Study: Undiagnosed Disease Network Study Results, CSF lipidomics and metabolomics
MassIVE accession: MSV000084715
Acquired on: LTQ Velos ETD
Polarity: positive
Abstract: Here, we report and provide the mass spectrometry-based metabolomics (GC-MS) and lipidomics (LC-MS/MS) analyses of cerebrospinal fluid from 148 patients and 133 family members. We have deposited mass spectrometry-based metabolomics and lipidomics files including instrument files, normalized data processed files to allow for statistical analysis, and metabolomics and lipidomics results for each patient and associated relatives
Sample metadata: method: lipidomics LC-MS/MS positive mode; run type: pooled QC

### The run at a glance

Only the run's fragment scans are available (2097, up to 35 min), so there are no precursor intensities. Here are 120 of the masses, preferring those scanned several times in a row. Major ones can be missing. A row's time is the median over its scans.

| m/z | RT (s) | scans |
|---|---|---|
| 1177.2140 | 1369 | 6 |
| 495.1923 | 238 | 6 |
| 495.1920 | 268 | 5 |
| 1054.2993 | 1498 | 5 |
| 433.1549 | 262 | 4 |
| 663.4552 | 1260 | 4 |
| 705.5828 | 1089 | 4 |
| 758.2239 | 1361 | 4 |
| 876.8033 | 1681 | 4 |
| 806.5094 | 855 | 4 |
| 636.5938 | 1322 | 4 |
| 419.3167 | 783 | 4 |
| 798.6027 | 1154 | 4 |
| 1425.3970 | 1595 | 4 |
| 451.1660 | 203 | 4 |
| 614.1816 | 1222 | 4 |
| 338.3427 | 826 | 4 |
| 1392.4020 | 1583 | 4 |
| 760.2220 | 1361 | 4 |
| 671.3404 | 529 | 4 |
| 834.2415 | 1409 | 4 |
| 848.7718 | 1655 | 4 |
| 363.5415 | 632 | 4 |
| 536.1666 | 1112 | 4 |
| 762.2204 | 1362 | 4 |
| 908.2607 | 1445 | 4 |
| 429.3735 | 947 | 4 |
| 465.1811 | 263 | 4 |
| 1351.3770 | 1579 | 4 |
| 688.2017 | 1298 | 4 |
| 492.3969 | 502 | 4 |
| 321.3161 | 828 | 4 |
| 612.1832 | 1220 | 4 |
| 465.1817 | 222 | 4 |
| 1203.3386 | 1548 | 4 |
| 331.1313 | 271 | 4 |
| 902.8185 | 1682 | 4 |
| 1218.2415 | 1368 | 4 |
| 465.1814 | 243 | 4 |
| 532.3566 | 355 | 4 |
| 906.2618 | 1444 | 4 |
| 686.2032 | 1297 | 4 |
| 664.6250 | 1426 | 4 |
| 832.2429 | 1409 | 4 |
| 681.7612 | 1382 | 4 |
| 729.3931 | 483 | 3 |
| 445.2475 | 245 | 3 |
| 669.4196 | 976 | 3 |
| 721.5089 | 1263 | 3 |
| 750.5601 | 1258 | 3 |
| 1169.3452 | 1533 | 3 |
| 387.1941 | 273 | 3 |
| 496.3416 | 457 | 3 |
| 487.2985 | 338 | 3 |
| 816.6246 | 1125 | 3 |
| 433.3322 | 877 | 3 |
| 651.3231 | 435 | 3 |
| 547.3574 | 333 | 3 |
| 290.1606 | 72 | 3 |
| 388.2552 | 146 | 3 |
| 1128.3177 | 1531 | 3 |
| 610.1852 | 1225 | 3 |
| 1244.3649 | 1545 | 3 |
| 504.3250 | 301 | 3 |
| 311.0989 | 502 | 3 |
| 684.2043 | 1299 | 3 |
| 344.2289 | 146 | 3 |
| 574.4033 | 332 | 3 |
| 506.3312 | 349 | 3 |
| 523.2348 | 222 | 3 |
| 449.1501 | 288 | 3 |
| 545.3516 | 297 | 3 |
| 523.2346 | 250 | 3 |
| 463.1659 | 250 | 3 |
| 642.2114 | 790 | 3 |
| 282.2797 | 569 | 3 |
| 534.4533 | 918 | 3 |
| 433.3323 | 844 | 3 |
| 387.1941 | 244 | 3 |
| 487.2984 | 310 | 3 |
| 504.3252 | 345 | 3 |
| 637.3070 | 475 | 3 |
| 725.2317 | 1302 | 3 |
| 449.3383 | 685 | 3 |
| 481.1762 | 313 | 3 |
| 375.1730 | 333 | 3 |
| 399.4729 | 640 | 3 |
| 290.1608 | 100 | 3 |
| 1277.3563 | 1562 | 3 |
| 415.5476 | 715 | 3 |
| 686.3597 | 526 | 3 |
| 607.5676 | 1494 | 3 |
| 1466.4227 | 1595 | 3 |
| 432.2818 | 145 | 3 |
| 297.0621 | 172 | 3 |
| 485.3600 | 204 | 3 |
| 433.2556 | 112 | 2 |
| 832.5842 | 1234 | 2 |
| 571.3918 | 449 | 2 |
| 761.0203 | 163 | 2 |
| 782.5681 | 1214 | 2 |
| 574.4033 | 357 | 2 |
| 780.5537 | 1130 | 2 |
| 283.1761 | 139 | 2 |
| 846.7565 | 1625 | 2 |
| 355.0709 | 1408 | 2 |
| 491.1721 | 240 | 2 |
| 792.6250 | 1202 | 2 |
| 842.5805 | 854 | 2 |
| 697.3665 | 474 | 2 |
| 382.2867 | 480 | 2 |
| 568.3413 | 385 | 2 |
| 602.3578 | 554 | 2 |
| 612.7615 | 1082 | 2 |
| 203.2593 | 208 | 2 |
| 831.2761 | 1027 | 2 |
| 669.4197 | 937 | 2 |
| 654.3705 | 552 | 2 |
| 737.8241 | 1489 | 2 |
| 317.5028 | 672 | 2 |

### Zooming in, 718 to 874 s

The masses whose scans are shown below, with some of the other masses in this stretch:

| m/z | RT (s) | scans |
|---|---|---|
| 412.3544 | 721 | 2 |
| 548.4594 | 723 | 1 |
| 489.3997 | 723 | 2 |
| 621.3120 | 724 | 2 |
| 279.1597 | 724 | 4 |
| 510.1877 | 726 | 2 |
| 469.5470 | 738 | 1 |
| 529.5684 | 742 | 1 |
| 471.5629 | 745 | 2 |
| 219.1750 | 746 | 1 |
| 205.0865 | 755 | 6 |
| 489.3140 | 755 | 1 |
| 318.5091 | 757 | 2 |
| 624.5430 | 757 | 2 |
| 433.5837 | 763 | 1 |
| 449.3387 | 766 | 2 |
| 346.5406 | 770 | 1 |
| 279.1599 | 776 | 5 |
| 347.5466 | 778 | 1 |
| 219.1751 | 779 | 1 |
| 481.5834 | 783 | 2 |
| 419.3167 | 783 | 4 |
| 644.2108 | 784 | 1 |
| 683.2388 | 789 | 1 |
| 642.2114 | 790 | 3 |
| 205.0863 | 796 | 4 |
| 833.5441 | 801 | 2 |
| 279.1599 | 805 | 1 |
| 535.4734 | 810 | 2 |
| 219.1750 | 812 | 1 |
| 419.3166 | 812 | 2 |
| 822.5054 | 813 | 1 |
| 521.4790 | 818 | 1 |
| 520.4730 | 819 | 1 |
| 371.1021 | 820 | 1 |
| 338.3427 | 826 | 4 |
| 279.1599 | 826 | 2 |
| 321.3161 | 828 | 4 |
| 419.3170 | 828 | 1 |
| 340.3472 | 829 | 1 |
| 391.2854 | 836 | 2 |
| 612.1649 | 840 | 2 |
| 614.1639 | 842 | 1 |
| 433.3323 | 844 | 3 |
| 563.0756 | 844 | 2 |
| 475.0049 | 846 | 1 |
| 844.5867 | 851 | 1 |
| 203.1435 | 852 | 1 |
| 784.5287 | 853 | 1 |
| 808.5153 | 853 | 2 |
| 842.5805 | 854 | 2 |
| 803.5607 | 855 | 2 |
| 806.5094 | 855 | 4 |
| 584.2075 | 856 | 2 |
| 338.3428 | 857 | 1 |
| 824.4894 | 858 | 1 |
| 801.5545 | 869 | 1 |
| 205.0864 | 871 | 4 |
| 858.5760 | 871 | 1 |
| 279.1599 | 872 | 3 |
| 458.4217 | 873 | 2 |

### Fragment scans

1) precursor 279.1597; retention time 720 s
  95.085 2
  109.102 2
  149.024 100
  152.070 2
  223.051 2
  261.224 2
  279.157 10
Ion C16H23O4+, likely [M+H]+ of C16H22O4; structure open. Confidence 0.91. Likely class: Benzene and substituted derivatives. A better scan would help confirm this.
Peak formulas, by exact mass:
  149.024: C8H5O3+
  279.157: C16H23O4+ (precursor)

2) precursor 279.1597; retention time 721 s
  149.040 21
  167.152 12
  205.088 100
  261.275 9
Composition C16H23O4+; not identified further. A better scan would help confirm this.

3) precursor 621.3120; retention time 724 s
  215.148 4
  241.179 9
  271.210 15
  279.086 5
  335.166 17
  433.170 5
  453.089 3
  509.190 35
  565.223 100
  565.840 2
Composition C33H51O7P2+; not identified further. A better scan would help confirm this. Much of the strong signal is not assigned to this ion.

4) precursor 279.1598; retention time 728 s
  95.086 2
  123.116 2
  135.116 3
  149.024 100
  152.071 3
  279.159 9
Tentatively Dibutyl phthalate, CCCCOC(=O)c1ccccc1C(=O)OCCCC or a related isomer (C16H22O4, [M+H]+). Confidence 0.52.
Peak formulas, by exact mass:
  149.024: C8H5O3+
  279.159: C16H23O4+ (precursor)

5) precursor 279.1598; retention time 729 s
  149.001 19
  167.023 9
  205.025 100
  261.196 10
Composition C16H23O4+; not identified further. A better scan would help confirm this. Much of the strong signal is not assigned to this ion.

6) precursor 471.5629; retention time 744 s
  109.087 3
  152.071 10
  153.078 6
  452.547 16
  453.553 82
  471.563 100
Neutral losses: H2O to 453.553. Low-mass fragments fit 153.078 C6H9N4O+, 152.071 C8H10NO2+. No confident formula. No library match.

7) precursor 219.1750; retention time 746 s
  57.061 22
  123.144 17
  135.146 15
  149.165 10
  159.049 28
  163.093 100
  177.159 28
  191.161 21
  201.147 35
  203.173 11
Tentative composition C15H23O+. A better scan would help confirm this.

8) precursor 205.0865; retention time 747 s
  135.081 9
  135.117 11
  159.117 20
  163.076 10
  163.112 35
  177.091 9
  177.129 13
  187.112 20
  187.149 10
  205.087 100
Tentative composition C12H13O3+. A better scan would help confirm this.

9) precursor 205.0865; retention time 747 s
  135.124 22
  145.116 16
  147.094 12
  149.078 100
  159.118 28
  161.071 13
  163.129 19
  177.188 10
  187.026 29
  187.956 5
Tentative composition C12H13O3+. A better scan would help confirm this. Much of the strong signal is not assigned to this ion.

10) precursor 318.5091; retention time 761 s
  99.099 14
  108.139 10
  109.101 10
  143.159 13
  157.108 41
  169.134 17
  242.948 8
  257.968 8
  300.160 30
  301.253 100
Low-mass fragments fit 109.101 C8H13+. No confident formula. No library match.

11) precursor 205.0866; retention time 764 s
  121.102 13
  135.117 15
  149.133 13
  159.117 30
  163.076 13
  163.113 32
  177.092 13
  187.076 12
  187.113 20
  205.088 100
Tentative composition C12H13O3+. A better scan would help confirm this.

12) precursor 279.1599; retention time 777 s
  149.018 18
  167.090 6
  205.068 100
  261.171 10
Composition C16H23O4+; not identified further. A better scan would help confirm this. Much of the strong signal is not assigned to this ion.

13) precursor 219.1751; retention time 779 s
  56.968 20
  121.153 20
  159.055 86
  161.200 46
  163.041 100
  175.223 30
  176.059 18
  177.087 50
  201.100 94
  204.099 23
No confident formula. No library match.

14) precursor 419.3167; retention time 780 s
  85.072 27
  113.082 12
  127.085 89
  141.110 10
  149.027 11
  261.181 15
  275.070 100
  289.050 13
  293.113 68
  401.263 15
Composition C26H43O4+; not identified further. A better scan would help confirm this. Much of the strong signal is not assigned to this ion.

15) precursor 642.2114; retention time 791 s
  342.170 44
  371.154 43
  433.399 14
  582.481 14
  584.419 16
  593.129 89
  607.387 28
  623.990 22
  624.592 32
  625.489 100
Likely siloxane background ion. A better scan would help confirm this. Confidence 0.93.

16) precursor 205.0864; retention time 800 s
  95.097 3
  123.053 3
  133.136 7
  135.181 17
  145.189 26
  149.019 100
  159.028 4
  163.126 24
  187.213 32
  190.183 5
Tentative composition C12H13O3+. A better scan would help confirm this. Much of the strong signal is not assigned to this ion.

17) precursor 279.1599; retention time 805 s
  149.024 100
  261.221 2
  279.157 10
Tentatively Dibutyl phthalate, CCCCOC(=O)c1ccccc1C(=O)OCCCC or a related isomer (C16H22O4, [M+H]+). Confidence 0.52. Likely class: Benzene and substituted derivatives.
Peak formulas, by exact mass:
  149.024: C8H5O3+
  279.157: C16H23O4+ (precursor)

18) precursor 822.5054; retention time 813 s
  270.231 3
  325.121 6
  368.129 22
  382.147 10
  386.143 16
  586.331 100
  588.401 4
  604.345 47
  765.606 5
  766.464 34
Ion C48H69N3NaO7+, likely [M+Na]+ of C48H69N3O7; structure open. A better scan would help confirm this. Confidence 0.83.
Candidates for C48H69N3O7 [M+Na]+, with the chance of each:
  CC(C)(C)c1cc(Cn2c(=O)n(Cc3cc(C(C)(C)C)c(O)c(C(C)(C)C)c3)c(=O)n(Cc3cc(C(C)(C)C)c(O)c(C(C)(C)CO)c3)c2=O)cc(C(C)(C)C)c1O (in silico), p=5%
  CC(C)(C)c1cc(Cn2c(=O)n(Cc3cc(C(C)(C)C)c(O)c(C(C)(C)C)c3)c(=O)n(C(O)c3cc(C(C)(C)C)c(O)c(C(C)(C)C)c3)c2=O)cc(C(C)(C)C)c1O (in silico), p=3%
  CC(C)(C)c1cc(Cn2c(=O)n(Cc3cc(C(C)(C)C)c(O)c(C(C)(C)C)c3)c(=O)n(Cc3cc(C(C)(C)C)c(O)c(C(C)(C)C)c3O)c2=O)cc(C(C)(C)C)c1O (in silico), p=3%
  something else, p=89%
Peak formulas, by exact mass:
  325.121: C21H18NaO2+
  368.129: C24H18NO3+
  386.143: C27H18N2O+•

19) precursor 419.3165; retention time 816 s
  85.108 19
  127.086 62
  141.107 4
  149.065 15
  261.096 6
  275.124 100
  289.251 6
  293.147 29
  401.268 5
Tentative composition C26H43O4+. A better scan would help confirm this. Much of the strong signal is not assigned to this ion.

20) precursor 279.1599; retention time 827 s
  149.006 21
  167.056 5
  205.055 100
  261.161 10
Composition C16H23O4+; not identified further. A better scan would help confirm this. Much of the strong signal is not assigned to this ion.

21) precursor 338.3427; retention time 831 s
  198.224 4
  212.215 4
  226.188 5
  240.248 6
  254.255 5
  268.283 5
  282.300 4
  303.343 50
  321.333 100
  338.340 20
Composition C22H44NO+; not identified further. A better scan would help confirm this. Much of the strong signal is not assigned to this ion.

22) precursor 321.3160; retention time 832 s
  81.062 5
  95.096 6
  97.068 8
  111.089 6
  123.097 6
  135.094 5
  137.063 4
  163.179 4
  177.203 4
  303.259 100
Composition C22H41O+; not identified further. A better scan would help confirm this. Much of the strong signal is not assigned to this ion.

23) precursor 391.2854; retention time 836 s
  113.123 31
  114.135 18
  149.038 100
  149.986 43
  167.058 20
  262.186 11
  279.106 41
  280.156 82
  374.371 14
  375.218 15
Tentative composition C24H39O4+. A better scan would help confirm this. Much of the strong signal is not assigned to this ion.

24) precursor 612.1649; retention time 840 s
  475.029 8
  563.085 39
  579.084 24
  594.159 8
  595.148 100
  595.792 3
Likely siloxane background ion. A better scan would help confirm this. Confidence 0.93.

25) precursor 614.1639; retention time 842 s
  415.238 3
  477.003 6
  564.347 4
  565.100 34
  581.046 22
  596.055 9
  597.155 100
Likely siloxane background ion. A better scan would help confirm this. Confidence 0.93.

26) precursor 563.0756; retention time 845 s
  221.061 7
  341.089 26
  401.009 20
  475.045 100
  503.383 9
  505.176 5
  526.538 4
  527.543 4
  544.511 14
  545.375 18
Likely siloxane background ion. A better scan would help confirm this. Confidence 0.93.

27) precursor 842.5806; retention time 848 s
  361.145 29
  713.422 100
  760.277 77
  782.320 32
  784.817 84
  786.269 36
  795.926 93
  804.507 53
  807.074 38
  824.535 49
Tentative composition C50H76N5O6+. Another ion of the same compound would help confirm this.

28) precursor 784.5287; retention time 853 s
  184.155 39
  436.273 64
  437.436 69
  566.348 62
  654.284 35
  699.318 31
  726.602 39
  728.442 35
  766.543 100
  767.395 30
Tentative composition C48H70N3O6+. Another ion of the same compound would help confirm this.

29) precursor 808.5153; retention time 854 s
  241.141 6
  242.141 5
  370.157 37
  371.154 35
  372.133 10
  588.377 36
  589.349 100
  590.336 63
Tentative composition C48H69N3NaO6+. What was isolated is the M+2 isotope of that ion. Confidence 0.58.

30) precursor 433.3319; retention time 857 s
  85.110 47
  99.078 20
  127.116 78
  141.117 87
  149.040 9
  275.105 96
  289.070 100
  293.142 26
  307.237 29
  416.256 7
Tentative composition C27H45O4+. A better scan would help confirm this. Much of the strong signal is not assigned to this ion.

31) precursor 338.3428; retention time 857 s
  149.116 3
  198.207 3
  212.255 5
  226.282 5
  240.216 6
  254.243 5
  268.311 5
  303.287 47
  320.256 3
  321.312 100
Tentative composition C22H44NO+. A better scan would help confirm this.

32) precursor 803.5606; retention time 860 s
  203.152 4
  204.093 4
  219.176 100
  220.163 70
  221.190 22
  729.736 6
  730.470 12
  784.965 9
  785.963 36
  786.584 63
Tentative composition C48H73N4O6+. What was isolated is the M+2 isotope of that ion.

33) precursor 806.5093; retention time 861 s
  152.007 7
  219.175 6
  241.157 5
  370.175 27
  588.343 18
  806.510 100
Tentatively CC(C)Cc1cc(Cn2c(=O)n(Cc3cc(CC(C)C)c(O)c(C(C)(C)C)c3)c(=O)n(Cc3cc(CC(C)C)c(O)c(C(C)(C)C)c3)c2=O)cc(C(C)(C)C)c1O or a related isomer (C48H69N3O6, [M+Na]+). Confidence 0.51. Likely class: Benzene and substituted derivatives.
Peak formulas, by exact mass:
  152.007: C3H3N3NaO3+
  219.175: C15H23O+
  241.157: C15H22NaO+
  370.175: C18H25N3NaO4+
  588.343: C33H47N3NaO5+
  806.510: C48H69N3NaO6+ (precursor)

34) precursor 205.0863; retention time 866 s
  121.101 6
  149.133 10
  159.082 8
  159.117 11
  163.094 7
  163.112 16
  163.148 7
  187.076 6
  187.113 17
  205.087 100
Tentative composition C12H13O3+. A better scan would help confirm this.

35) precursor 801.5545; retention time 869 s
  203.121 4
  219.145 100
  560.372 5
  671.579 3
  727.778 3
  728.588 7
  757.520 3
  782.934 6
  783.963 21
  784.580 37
Ion C48H73N4O6+, likely [M+NH4]+ of C48H69N3O6; structure open. Another ion of the same compound would help confirm this. Confidence 0.71.
Peak formulas, by exact mass:
  219.145: C8H19N4O3+
  560.372: C31H50N3O6+

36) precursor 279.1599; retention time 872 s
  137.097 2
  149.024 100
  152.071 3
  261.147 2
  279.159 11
Tentatively Dibutyl phthalate, CCCCOC(=O)c1ccccc1C(=O)OCCCC or a related isomer (C16H22O4, [M+H]+). Confidence 0.51.
Peak formulas, by exact mass:
  149.024: C8H5O3+
  279.159: C16H23O4+ (precursor)

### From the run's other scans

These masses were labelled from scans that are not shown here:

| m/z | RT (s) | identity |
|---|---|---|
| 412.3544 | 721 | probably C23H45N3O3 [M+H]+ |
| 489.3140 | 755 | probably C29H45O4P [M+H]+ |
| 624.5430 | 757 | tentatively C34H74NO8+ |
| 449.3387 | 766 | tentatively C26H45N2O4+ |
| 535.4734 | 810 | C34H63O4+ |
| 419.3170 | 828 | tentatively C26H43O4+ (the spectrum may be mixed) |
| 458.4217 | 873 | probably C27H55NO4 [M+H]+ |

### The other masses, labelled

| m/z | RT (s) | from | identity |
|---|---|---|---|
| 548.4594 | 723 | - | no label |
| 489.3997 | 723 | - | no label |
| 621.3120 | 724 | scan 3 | probably C33H51O7P2+ (the spectrum may be mixed) |
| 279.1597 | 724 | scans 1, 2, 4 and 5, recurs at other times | tentatively Dibutyl phthalate or an isomer, C16H22O4 [M+H]+, usually a lab contaminant (perhaps background, or a peak's tail) |
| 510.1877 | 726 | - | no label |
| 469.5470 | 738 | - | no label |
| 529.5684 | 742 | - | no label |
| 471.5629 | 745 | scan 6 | no label |
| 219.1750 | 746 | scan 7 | tentatively C15H23O+ |
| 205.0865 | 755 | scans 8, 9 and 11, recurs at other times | tentatively C12H13O3+ (perhaps background, or a peak's tail) |
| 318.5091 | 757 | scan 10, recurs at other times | no label (perhaps background, or a peak's tail) |
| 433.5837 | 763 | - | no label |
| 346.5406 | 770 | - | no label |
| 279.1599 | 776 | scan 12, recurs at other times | probably C16H23O4+ (the spectrum may be mixed) (perhaps background, or a peak's tail) |
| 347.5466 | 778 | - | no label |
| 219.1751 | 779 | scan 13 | no label |
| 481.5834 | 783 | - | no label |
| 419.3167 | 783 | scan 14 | probably C26H43O4+ (the spectrum may be mixed) |
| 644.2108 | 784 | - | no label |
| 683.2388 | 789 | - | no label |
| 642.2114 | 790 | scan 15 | probably a siloxane background ion |
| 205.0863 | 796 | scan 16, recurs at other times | tentatively C12H13O3+ (the spectrum may be mixed) (perhaps background, or a peak's tail) |
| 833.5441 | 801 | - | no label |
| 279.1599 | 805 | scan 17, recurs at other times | tentatively Dibutyl phthalate or an isomer, C16H22O4 [M+H]+, usually a lab contaminant (perhaps background, or a peak's tail) |
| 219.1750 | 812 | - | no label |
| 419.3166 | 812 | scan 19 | tentatively C26H43O4+ (the spectrum may be mixed) |
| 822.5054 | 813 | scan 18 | probably C48H69N3O7 [M+Na]+ |
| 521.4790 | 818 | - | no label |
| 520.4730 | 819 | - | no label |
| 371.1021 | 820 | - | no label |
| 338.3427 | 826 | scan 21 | probably C22H44NO+ (the spectrum may be mixed) |
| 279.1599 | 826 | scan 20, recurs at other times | probably C16H23O4+ (the spectrum may be mixed) (perhaps background, or a peak's tail) |
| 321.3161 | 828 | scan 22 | probably C22H41O+ (the spectrum may be mixed) |
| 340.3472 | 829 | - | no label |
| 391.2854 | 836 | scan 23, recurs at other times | tentatively C24H39O4+ (the spectrum may be mixed) (perhaps background, or a peak's tail) |
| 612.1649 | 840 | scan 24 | probably a siloxane background ion |
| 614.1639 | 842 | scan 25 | probably a siloxane background ion |
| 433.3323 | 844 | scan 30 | tentatively C27H45O4+ (the spectrum may be mixed) |
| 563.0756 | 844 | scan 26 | probably a siloxane background ion |
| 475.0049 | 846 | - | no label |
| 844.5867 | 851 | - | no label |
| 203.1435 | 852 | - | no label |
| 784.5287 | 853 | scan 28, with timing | probably [M+H]+ of the molecule that gives 806.5094 (C48H69N3O6), usually a lab contaminant |
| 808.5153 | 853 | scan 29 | perhaps an isotope peak of C48H69N3NaO6+ |
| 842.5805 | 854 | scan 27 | tentatively C50H76N5O6+ |
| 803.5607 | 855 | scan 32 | perhaps an isotope peak of C48H73N4O6+ |
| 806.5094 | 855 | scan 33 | tentatively CC(C)Cc1cc(Cn2c(=O)n(Cc3cc(CC(C)C)c(O)c(C(C)(C)C)c3)c(=O)n(Cc3cc(CC(C)C)c(O)c(C(C)(C)C)c3)c2=O)cc(C(C)(C)C)c1O or an isomer, C48H69N3O6 [M+Na]+, usually a lab contaminant |
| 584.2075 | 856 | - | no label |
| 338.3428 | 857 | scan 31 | tentatively C22H44NO+ |
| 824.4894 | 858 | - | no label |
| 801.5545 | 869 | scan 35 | probably C48H69N3O6 [M+NH4]+ |
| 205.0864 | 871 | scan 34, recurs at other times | tentatively C12H13O3+ (perhaps background, or a peak's tail) |
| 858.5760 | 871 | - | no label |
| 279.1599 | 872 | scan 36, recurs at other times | tentatively Dibutyl phthalate or an isomer, C16H22O4 [M+H]+, usually a lab contaminant (perhaps background, or a peak's tail) |

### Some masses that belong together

- At 855 s, 2 masses probably come from one molecule, tentatively CC(C)Cc1cc(Cn2c(=O)n(Cc3cc(CC(C)C)c(O)c(C(C)(C)C)c3)c(=O)n(Cc3cc(CC(C)C)c(O)c(C(C)(C)C)c3)c2=O)cc(C(C)(C)C)c1O or an isomer (C48H69N3O6), usually a lab contaminant: 806.5094 [M+Na]+ and 784.5287 [M+H]+.